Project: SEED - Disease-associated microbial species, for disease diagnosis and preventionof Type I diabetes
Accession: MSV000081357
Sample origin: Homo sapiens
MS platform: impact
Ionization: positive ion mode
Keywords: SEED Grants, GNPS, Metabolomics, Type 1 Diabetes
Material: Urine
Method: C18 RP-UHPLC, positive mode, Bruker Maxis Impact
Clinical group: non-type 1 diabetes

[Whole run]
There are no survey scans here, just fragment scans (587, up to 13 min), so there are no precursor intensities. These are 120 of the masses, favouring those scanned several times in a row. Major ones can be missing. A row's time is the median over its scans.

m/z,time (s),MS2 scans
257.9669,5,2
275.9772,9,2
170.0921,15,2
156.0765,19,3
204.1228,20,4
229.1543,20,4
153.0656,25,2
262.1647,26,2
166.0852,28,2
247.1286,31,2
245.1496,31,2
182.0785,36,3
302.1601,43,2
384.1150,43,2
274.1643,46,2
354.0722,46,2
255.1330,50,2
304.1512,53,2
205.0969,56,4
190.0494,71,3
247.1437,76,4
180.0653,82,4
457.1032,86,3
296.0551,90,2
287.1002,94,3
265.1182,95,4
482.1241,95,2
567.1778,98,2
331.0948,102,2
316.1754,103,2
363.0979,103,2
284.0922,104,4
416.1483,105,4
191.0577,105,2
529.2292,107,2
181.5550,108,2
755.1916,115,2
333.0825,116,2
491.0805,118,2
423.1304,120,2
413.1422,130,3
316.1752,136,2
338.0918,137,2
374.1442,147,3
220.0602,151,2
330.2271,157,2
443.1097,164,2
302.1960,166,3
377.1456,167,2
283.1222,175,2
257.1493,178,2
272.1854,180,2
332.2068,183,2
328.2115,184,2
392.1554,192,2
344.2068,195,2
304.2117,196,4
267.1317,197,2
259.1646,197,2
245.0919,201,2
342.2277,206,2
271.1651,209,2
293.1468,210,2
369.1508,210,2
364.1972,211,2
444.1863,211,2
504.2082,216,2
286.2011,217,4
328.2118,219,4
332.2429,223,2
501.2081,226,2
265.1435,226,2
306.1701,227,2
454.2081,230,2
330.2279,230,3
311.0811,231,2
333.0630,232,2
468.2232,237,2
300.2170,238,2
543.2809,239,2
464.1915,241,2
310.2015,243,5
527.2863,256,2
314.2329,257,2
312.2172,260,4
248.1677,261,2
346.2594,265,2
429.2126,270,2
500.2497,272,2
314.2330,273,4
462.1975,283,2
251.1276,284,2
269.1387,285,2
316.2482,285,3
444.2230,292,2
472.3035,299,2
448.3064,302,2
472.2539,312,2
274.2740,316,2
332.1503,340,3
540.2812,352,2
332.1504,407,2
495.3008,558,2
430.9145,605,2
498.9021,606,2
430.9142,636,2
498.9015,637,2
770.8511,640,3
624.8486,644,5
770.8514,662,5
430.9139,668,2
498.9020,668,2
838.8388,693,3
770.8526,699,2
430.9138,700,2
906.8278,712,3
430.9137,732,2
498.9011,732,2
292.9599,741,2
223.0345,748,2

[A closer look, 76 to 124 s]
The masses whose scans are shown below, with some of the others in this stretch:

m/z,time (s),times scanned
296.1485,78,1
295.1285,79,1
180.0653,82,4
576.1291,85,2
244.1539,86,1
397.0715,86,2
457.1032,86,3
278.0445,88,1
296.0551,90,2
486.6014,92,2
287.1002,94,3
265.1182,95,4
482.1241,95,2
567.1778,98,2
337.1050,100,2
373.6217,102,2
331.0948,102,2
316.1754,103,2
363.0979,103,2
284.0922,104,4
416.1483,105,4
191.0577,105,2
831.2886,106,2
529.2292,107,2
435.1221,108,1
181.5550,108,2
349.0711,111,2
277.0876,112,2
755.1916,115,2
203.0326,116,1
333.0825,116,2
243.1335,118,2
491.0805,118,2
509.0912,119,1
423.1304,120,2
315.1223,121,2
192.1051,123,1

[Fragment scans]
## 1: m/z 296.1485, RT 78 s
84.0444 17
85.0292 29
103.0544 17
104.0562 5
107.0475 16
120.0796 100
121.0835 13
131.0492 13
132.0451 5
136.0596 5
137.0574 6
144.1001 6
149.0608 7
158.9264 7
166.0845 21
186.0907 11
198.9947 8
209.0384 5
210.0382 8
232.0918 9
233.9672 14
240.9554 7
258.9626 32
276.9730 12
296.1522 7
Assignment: Small ions: 103.0544 C8H7+, 84.0444 C4H6NO+. Commonly read as 84.0444 (glutamate or glutamine fragment), though other structures fit.

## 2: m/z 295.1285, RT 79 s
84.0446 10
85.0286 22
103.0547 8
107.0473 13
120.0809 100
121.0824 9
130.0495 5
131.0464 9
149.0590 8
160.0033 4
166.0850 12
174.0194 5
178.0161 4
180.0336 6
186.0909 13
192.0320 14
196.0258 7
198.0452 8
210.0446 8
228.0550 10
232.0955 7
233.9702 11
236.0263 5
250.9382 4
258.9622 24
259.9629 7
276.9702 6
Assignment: Tentatively Glutamylphenylalanine, NC(CCC(=O)NC(Cc1ccccc1)C(=O)O)C(=O)O (C14H18N2O5, [M+H]+). Confidence 0.56.
Fragment ions: 232.0955 = C13H14NO3+ loss of CH5NO2 | 186.0909 = C12H12NO+ loss of C2H7NO4 | 149.0590 = C9H9O2+ loss of C5H10N2O3 | 130.0495 = C5H8NO3+ loss of C9H11NO2 | 120.0809 = C8H10N+ loss of C6H9NO5 | 103.0547 = C8H7+ loss of C6H12N2O5 | 85.0286 = C4H5O2+ | 84.0446 = C4H6NO+
Possible structures for C14H18N2O5 [M+H]+ (probability): Glutamylphenylalanine, NC(CCC(=O)NC(Cc1ccccc1)C(=O)O)C(=O)O: 0.56 | something else: 0.44

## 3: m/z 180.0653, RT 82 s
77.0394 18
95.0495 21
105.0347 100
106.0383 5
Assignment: Ion formula C9H10NO3+; adduct and structure open. A better scan would help confirm this.

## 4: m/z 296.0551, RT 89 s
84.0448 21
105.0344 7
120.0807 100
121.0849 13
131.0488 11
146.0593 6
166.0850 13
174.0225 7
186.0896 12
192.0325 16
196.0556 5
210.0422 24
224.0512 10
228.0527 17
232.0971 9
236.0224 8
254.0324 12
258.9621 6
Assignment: Probably not a sample metabolite as such: calcium adduct ion, CaC10H14N3O5+. Confidence 0.51.

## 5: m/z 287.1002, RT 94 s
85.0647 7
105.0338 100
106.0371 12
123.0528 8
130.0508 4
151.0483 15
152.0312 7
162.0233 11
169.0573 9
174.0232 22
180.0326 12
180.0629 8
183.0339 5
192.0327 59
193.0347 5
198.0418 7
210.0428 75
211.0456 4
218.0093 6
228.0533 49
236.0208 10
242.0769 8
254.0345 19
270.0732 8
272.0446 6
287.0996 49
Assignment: Phenylacetylglutamine, NC(=O)CCC(NC(=O)Cc1ccccc1)C(=O)O; C13H16N2O4, [M+Na]+. No standard was run. Much of the strong signal is not assigned to this ion.

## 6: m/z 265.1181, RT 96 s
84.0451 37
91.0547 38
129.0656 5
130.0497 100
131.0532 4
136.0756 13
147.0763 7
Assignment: Elutes with scan 5, and the two masses fit one molecule, C13H16N2O4, as [M+Na]+ there and [M+H]+ here. [M+H]+ of Phenylacetylglutamine (C13H16N2O4); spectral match. NC(=O)CCC(NC(=O)Cc1ccccc1)C(=O)O. Compound class: Carboxylic acids and derivatives.
Fragment ions: 147.0763 = C5H11N2O3+ (piece *NC(CCC(N)=O)C(=O)O) | 136.0756 = C8H10NO+ (piece *NC(=O)Cc1ccccc1) | 130.0497 = C5H8NO3+ (piece *C(CCC(N)=O)C(=O)O) | 129.0656 = C5H9N2O2+ loss of C8H8O2 | 91.0547 = C7H7+ benzyl/tropylium | 84.0451 = C4H6NO+ loss of C9H11NO3

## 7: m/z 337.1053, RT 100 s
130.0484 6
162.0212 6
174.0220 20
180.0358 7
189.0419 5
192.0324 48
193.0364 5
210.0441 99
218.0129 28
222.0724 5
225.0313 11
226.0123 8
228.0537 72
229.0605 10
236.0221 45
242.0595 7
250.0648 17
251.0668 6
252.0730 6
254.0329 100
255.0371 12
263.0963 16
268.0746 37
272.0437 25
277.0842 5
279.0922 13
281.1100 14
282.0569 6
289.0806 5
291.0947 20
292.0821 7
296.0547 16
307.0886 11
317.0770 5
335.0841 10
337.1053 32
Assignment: Ion formula probably C15H22KO6+. Another ion of the same compound would help confirm this. Confidence 0.55.
Fragment ions: 337.1053 = C15H22KO6+ precursor | 277.0842 = C13H18KO4+ loss of C2H4O2 | 272.0437 = C13H13KO4+• | 254.0329 = C13H11KO3+• | 236.0221 = C13H9KO2+• | 228.0537 = C12H13KO2+• | 225.0313 = C12H10KO2+ | 218.0129 = C13H7KO+• | 210.0441 = C12H11KO+•

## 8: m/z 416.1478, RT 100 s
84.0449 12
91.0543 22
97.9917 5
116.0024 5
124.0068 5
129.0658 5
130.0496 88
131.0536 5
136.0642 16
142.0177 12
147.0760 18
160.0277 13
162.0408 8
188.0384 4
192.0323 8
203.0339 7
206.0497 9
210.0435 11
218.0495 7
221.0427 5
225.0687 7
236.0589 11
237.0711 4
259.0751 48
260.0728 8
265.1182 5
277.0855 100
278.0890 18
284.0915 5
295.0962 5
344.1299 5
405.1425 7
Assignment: Small ions: 147.0760 C5H11N2O3+, 130.0496 C5H8NO3+, 91.0543 C7H7+, 84.0449 C4H6NO+. Commonly read as 91.0543 (benzyl or tropylium), though other structures fit.

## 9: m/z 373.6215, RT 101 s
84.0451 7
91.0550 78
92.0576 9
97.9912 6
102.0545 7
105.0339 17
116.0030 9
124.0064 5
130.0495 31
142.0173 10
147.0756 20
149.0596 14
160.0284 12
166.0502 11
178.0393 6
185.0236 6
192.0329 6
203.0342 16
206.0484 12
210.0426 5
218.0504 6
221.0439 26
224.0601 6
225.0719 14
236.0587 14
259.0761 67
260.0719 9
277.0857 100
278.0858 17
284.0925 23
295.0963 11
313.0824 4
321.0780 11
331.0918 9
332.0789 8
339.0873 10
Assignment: Small ions: 147.0756 C5H11N2O3+, 130.0495 C5H8NO3+, 102.0545 C4H8NO2+, 91.0550 C7H7+, 84.0451 C4H6NO+. Commonly read as 91.0550 (benzyl or tropylium), though other structures fit.

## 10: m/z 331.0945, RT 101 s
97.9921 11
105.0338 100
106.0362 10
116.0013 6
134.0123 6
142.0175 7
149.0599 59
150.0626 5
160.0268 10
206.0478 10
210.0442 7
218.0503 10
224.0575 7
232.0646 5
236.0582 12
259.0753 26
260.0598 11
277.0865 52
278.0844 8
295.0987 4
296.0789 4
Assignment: Probably not a sample metabolite as such: calcium adduct ion, CaC12H21NO7+. Confidence 0.54.

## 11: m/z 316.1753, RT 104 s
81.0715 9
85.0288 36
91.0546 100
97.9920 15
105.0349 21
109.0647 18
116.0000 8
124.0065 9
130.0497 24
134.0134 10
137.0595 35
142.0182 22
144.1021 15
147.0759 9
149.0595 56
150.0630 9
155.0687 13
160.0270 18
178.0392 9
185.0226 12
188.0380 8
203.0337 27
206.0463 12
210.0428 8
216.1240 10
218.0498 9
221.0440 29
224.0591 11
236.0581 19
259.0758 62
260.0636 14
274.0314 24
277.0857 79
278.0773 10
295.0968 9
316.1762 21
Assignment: Likely formula C15H25NO6 ([M+H]+, ion C15H26NO6+). Much of the strong signal is not assigned to this ion.

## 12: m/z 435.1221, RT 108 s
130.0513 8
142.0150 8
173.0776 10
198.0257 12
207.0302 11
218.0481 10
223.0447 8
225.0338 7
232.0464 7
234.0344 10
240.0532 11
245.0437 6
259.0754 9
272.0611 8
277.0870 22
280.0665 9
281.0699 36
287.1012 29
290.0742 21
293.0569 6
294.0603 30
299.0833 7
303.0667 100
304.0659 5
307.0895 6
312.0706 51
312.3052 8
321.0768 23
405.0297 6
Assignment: Tentatively N6-Threonylcarbamoyladenosine, CC(O)C(NC(=O)Nc1ncnc2c1ncn2C1OC(CO)C(O)C1O)C(=O)O (C15H20N6O8, [M+Na]+). Another ion of the same compound would help confirm this. Confidence 0.54.
Fragment ions: 321.0768 = C6H14N6NaO8+ loss of C9H6 | 281.0699 = C5H14N4NaO8+ loss of C10H6N2 | 232.0464 = C9H6N5O3+ | 198.0257 = C5H4N5O4+

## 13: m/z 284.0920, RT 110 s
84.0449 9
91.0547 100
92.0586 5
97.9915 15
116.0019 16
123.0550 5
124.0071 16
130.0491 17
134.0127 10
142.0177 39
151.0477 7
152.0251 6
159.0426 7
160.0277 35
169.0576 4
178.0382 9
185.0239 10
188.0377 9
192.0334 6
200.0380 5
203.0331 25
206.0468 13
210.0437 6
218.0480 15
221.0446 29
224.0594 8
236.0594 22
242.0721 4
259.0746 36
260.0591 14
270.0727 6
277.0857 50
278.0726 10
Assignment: Small ions: 130.0491 C5H8NO3+, 91.0547 C7H7+, 84.0449 C4H6NO+. Commonly read as 91.0547 (benzyl or tropylium), though other structures fit.

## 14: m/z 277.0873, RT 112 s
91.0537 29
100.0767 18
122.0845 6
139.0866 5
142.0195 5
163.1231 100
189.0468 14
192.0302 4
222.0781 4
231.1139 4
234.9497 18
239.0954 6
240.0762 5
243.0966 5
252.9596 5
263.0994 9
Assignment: Small ions: 91.0537 C7H7+. Commonly read as 91.0537 (benzyl or tropylium), though other structures fit.

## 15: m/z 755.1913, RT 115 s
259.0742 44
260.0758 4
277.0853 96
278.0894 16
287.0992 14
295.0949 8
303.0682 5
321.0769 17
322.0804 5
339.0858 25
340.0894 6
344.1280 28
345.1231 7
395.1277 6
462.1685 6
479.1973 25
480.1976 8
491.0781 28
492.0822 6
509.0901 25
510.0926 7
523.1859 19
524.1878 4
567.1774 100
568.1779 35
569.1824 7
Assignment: Ranked ion formulas (unconfirmed): C35H35N2O17+, score 0.18.

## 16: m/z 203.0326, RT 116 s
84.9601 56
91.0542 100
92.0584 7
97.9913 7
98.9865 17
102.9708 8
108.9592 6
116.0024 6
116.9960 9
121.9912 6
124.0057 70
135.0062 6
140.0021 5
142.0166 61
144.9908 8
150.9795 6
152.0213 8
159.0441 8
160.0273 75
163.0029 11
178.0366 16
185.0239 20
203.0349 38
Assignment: Ion formula probably C11H7O4+. Much of the strong signal is not assigned to this ion.

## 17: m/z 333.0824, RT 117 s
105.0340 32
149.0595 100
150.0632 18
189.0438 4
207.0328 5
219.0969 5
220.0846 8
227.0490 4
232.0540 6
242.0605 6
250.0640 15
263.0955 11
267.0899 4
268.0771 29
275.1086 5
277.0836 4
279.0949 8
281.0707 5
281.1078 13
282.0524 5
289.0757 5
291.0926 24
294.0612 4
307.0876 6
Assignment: Probably not a sample metabolite as such: calcium adduct ion, CaC14H19N3O2S+. Confidence 0.56.

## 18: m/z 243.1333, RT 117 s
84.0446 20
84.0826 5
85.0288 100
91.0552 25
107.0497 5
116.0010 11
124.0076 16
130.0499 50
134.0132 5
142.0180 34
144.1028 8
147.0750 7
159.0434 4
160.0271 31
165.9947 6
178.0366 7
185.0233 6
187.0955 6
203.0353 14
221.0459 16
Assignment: Likely formula C11H18N2O4 ([M+H]+, ion C11H19N2O4+). Confidence 0.70. Class: Carboxylic acids and derivatives.
Fragment ions: 187.0955 = C9H15O4+ loss of C2H4N2 | 130.0499 = C5H8NO3+ loss of C6H11NO | 107.0497 = C7H7O+ loss of C4H12N2O3 | 85.0288 = C4H5O2+ loss of C7H14N2O2 | 84.0446 = C4H6NO+ loss of C7H13NO3
Possible structures for C11H18N2O4 [M+H]+ (probability): 5-amino-2-(hex-2-enoylamino)-5-oxopentanoic acid, CCCC=CC(=O)NC(CCC(N)=O)C(=O)O (in silico): 0.11 | something else: 0.89

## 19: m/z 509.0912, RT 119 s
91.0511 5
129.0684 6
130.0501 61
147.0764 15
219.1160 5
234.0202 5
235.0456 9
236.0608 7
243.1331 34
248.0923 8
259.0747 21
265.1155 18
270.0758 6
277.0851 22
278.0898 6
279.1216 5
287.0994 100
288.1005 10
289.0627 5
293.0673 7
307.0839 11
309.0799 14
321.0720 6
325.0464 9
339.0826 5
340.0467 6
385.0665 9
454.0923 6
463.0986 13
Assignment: Small ions: 147.0764 C5H11N2O3+, 130.0501 C5H8NO3+.

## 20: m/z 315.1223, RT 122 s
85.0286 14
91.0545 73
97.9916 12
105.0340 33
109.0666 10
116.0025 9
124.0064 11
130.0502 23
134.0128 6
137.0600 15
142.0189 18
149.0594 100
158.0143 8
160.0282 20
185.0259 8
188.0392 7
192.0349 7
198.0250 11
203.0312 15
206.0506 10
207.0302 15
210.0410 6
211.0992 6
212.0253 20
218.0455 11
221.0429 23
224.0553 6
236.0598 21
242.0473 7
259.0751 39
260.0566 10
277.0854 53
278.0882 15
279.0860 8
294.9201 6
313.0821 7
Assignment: Ion formula probably C18H19O5+.

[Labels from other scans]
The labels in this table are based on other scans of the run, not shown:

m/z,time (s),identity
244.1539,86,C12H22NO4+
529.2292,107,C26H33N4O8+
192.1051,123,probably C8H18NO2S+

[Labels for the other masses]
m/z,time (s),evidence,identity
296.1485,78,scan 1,unknown
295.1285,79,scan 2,"tentatively Glutamylphenylalanine, C14H18N2O5 [M+H]+"
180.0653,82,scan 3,probably C9H10NO3+
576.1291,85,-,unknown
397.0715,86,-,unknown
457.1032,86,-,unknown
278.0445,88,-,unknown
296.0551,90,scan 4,probably a calcium adduct ion
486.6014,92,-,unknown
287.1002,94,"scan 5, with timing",probably [M+Na]+ of the molecule that gives 265.1182 (putatively Phenylacetylglutamine)
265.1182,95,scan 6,"putatively Phenylacetylglutamine, C13H16N2O4 [M+H]+"
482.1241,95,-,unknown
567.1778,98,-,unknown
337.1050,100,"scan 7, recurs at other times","tentatively C15H22KO6+ (perhaps background, or a peak's tail)"
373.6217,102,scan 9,unknown
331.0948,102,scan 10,probably a calcium adduct ion
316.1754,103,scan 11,probably C15H25NO6 [M+H]+ (the spectrum may be mixed)
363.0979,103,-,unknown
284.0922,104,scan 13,unknown
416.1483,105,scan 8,unknown
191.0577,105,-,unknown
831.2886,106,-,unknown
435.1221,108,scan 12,"tentatively N6-Threonylcarbamoyladenosine, C15H20N6O8 [M+Na]+"
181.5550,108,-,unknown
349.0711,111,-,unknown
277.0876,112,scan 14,unknown
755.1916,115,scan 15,unknown
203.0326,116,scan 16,tentatively C11H7O4+ (the spectrum may be mixed)
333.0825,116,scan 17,probably a calcium adduct ion
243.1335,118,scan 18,probably C11H18N2O4 [M+H]+
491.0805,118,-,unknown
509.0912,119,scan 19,unknown
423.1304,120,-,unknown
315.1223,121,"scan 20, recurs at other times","tentatively C18H19O5+ (perhaps background, or a peak's tail)"

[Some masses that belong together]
- At 95 s, 2 masses probably come from one molecule, putatively Phenylacetylglutamine (C13H16N2O4): 265.1182 [M+H]+ and 287.1002 [M+Na]+.